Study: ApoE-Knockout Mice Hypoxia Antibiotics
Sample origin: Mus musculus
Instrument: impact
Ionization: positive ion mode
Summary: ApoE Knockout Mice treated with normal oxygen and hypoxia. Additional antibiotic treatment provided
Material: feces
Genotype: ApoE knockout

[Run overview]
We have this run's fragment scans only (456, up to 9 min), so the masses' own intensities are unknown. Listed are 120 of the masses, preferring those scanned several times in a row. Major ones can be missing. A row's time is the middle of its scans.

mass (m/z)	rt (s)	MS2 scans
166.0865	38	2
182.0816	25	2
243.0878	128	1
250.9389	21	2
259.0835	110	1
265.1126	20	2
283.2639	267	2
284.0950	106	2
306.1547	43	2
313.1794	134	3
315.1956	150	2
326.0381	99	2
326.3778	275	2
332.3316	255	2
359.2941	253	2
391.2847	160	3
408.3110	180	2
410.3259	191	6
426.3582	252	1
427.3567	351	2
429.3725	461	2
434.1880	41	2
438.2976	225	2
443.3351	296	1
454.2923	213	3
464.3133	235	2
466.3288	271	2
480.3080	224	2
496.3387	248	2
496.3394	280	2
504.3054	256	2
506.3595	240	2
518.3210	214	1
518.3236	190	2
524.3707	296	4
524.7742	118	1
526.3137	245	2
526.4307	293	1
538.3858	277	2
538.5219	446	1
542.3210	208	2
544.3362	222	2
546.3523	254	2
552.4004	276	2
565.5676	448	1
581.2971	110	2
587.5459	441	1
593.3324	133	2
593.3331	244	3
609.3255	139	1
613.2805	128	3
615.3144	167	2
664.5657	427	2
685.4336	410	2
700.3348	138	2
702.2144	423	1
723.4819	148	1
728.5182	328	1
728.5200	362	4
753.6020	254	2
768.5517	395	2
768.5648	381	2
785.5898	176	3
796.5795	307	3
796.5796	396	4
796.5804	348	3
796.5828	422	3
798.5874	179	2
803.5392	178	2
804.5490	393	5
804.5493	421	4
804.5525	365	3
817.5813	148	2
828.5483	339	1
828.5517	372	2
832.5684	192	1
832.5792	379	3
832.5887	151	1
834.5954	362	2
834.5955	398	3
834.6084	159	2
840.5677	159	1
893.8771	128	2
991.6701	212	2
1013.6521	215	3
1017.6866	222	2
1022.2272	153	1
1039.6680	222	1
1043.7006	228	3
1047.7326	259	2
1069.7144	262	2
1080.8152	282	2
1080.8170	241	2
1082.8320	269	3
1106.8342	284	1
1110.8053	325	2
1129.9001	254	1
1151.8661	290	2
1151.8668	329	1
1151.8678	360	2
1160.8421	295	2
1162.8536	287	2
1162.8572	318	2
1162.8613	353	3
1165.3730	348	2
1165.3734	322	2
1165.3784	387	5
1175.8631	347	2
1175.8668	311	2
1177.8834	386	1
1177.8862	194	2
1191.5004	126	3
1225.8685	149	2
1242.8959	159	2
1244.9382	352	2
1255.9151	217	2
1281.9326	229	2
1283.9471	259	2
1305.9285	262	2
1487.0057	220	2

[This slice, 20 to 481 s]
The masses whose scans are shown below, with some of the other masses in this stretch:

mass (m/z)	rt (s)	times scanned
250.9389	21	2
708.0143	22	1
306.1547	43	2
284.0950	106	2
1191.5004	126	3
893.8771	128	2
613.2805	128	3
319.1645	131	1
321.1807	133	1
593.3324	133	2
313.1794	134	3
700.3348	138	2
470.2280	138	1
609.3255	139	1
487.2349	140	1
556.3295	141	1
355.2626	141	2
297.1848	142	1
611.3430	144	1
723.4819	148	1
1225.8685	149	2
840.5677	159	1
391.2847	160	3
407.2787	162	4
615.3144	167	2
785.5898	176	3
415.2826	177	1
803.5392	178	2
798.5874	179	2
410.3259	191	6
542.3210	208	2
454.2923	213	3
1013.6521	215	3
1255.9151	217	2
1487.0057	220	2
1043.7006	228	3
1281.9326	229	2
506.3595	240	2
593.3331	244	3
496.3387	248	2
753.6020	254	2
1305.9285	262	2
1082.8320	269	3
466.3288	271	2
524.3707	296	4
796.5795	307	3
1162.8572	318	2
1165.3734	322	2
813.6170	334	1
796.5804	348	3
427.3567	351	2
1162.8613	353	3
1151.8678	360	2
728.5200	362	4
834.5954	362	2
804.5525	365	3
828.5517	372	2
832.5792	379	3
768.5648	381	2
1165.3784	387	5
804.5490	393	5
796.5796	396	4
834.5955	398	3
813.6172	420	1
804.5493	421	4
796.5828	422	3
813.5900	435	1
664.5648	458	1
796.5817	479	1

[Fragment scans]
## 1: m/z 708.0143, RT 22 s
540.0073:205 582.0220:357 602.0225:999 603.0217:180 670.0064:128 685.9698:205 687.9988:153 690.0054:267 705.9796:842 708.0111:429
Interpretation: Mass differences fit H2O to 690.0054.

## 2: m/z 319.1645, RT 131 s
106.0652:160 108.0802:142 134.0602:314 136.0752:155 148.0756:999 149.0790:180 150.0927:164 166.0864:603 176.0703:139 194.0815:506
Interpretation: Ion C17H23N2O4+, likely [M+H]+ of C17H22N2O4; structure open. (p = 0.84)

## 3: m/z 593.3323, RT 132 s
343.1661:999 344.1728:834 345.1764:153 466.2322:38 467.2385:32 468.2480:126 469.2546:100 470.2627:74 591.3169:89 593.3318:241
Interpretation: Ion C33H45N4O6+, likely [M+H]+ of C33H44N4O6; structure open. (p = 0.88). Class: Tetrapyrroles and derivatives.
Possible structures for C33H44N4O6 [M+H]+ (probability):
CCC1=C(C)C(=O)NC1CC1=NC(=Cc2[nH]c(CC3NC(=O)C(CC)C3C)c(C)c2CCC(=O)O)C(CCC(=O)O)=C1C (in silico), p=0.12
CCC=C(C)C(Cc1[nH]c(C=C2N=C(CC3NC(=O)C(C)=C3CC)C(C)=C2CCC(=O)O)c(CCC(=O)O)c1C)NC=O, p=0.04
other, p=0.84

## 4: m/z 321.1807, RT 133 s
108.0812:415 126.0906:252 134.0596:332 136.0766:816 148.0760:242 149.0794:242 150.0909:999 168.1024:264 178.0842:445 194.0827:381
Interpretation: Ion formula probably C17H25N2O4+. (p = 0.52)

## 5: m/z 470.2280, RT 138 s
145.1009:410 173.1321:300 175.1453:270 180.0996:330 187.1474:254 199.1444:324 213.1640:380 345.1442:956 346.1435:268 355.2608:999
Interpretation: Small ions: 145.1009 C11H13+.

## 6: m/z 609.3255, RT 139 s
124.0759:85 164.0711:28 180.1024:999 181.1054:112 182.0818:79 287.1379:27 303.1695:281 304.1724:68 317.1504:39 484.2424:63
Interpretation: Ion C33H45N4O7+, likely [M+H]+ of C33H44N4O7; structure open. (p = 0.86) Class: Tetrapyrroles and derivatives.

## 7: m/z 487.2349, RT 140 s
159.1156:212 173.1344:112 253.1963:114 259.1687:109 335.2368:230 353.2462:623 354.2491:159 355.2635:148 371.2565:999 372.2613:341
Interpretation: Ion formula probably C24H39O8S+. A better scan would help confirm this. Some main peaks are unassigned, so the spectrum may be mixed.

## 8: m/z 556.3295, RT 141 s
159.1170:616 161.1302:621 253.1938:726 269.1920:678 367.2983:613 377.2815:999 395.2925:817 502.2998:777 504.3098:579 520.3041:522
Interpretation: Mass differences fit 3 H2O to 502.2998. Ion C29H50NO7S+, likely [M+H]+ of C29H49NO7S; structure open. (p = 0.81). Class: Steroids and steroid derivatives.
Possible structures for C29H49NO7S [M+H]+ (probability):
CC(=CCCC(C)C1CCC2C3C(O)C(O)C4CC(O)CCC4(C)C3CCC12C)C(=O)NCCS(=O)(=O)O (in silico), p=0.07
CC(CCCC(C)C1CCC2C3C(=O)CC4CC(O)CCC4(C)C3CC(O)C12C)C(=O)NCCS(=O)(=O)O (in silico), p=0.03
other, p=0.90

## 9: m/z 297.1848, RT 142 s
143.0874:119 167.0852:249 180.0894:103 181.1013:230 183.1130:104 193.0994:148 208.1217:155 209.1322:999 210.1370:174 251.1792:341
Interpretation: Mass differences fit CH2O2 to 251.1792. Composition C20H25O2+; not identified further. A better scan would help confirm this. (p = 0.96)

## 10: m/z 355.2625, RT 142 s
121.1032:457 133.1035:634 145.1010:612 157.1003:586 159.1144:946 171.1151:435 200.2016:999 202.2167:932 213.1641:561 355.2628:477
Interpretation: Composition C24H35O2+; not identified further. A better scan would help confirm this. Some main peaks are unassigned, so the spectrum may be mixed.

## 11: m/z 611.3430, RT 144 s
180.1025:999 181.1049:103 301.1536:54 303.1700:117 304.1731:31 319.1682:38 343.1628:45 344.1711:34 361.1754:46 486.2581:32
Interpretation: Ion C33H47N4O7+, likely [M+H]+ of C33H46N4O7; structure open. (p = 0.82) Class: Tetrapyrroles and derivatives.

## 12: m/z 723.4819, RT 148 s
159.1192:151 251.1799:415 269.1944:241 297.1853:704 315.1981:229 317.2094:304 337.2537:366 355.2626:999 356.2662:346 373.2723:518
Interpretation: Unknown.

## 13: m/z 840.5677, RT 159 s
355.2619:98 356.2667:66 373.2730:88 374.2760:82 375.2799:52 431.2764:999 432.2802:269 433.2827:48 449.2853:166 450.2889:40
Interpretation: Composition C48H80NaO10+; not identified further. The selected precursor is its M+1 isotope peak. (p = 0.96)

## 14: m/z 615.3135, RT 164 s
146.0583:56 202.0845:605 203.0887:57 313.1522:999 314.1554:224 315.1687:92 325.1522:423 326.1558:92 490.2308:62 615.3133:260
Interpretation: Likely Urobilinogen, CCC1=C(C)C(Cc2[nH]c(Cc3[nH]c(CC4NC(=O)C(C)=C4CC)c(C)c3CCC(=O)O)c(CCC(=O)O)c2C)NC1=O (C33H44N4O6, [M+Na]+). (p = 0.72).
Possible structures for C33H44N4O6 [M+Na]+ (probability):
Urobilinogen, CCC1=C(C)C(Cc2[nH]c(Cc3[nH]c(CC4NC(=O)C(C)=C4CC)c(C)c3CCC(=O)O)c(CCC(=O)O)c2C)NC1=O, p=0.72
CCC1=C(C)C(Cc2[nH]c(Cc3[nH]c(CC4NC(=O)C(CC)=C4C)c(C)c3CCC(=O)O)c(CCC(=O)O)c2C)NC1=O, p=0.08
other, p=0.20

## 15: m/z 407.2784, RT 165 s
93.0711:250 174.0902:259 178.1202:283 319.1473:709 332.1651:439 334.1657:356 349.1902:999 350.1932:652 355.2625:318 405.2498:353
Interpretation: Ion formula probably C24H39O5+. Some main peaks are unassigned, so the spectrum may be mixed.

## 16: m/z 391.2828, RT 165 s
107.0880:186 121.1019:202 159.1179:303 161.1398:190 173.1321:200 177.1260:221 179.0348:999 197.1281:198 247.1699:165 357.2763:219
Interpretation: Ion formula probably C24H39O4+.

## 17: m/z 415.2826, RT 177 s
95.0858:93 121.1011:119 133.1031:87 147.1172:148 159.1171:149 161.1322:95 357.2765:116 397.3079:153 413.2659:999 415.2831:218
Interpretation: Ion formula probably C24H40NaO4+.

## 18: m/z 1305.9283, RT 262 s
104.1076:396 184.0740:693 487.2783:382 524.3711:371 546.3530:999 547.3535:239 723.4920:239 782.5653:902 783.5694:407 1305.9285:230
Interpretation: Small ions: 104.1076 C5H14NO+.

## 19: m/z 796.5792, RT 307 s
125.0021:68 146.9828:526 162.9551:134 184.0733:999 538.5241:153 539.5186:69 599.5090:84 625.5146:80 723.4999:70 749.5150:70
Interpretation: Ion formula probably C45H83NO8P+.

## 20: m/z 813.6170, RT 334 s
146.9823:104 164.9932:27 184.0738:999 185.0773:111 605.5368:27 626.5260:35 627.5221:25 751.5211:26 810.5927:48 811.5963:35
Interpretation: Likely the lipid PC 38:3 (C46H86NO8P, [M+H]+). The selected precursor is its M+1 isotope peak. (p = 0.85)

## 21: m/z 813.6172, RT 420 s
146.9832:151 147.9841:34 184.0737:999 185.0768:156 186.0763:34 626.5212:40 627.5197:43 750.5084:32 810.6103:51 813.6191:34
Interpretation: Likely the lipid PC 38:3 (C46H86NO8P, [M+H]+). The selected precursor is its M+1 isotope peak. (p = 0.77)

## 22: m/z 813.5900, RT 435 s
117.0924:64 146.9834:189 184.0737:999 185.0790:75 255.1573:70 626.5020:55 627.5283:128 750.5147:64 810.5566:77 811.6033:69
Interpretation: Tentatively the lipid SM 43:9;O2 (C48H81N2O6P, [M+H]+). (p = 0.58)

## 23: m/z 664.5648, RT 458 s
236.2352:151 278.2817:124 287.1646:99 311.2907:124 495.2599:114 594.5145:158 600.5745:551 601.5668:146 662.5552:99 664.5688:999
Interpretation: Unknown.

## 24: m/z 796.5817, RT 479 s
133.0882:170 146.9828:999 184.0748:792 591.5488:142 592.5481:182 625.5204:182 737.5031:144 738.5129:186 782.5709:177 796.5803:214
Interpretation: Ion formula probably C45H83NO8P+. (p = 0.76)

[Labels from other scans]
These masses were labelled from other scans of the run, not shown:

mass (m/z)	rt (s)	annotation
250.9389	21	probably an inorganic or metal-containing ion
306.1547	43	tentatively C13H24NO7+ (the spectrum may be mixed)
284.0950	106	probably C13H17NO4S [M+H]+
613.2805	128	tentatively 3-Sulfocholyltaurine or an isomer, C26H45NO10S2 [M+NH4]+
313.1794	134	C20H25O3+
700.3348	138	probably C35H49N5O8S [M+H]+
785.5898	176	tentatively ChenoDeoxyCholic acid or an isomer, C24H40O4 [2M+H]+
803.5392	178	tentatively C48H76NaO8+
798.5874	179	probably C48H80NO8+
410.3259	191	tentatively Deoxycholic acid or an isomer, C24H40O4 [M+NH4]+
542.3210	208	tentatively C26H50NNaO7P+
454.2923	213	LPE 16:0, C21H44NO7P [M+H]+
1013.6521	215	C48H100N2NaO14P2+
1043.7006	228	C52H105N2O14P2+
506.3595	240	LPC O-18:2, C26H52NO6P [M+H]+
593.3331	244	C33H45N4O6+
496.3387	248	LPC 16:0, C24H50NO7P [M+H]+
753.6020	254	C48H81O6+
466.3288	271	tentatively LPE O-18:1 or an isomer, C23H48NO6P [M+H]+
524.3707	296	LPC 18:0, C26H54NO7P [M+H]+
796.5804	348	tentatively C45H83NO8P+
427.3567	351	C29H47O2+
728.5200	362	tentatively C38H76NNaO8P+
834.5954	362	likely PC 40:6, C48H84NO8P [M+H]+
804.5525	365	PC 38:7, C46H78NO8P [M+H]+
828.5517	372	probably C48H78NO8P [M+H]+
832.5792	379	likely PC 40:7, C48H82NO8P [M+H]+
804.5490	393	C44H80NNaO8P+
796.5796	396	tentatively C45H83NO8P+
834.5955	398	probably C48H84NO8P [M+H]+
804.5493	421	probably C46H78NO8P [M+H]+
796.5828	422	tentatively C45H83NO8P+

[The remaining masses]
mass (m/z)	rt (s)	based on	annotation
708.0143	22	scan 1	unknown
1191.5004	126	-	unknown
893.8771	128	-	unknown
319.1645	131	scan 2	probably C17H22N2O4 [M+H]+
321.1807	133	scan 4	tentatively C17H25N2O4+
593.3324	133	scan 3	probably C33H44N4O6 [M+H]+
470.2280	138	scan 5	unknown
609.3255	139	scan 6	probably C33H44N4O7 [M+H]+
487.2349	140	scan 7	tentatively C24H39O8S+ (the spectrum may be mixed)
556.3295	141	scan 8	probably C29H49NO7S [M+H]+
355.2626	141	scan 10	probably C24H35O2+ (the spectrum may be mixed)
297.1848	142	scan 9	probably C20H25O2+
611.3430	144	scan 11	probably C33H46N4O7 [M+H]+
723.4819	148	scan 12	unknown
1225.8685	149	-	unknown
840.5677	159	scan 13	perhaps an isotope peak of C48H80NaO10+
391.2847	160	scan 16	tentatively C24H39O4+
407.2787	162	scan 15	tentatively C24H39O5+ (the spectrum may be mixed)
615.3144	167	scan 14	likely Urobilinogen, C33H44N4O6 [M+Na]+
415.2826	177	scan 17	tentatively C24H40NaO4+
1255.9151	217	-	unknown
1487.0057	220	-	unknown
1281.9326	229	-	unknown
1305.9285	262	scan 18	unknown
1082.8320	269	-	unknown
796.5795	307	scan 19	tentatively C45H83NO8P+
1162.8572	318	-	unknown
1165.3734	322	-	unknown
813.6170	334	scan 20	perhaps an isotope peak of C46H87NO8P+
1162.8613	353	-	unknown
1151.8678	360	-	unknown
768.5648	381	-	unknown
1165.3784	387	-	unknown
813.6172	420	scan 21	perhaps an isotope peak of C46H87NO8P+
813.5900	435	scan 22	tentatively SM 43:9;O2, C48H81N2O6P [M+H]+
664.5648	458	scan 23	unknown
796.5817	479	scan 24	tentatively C45H83NO8P+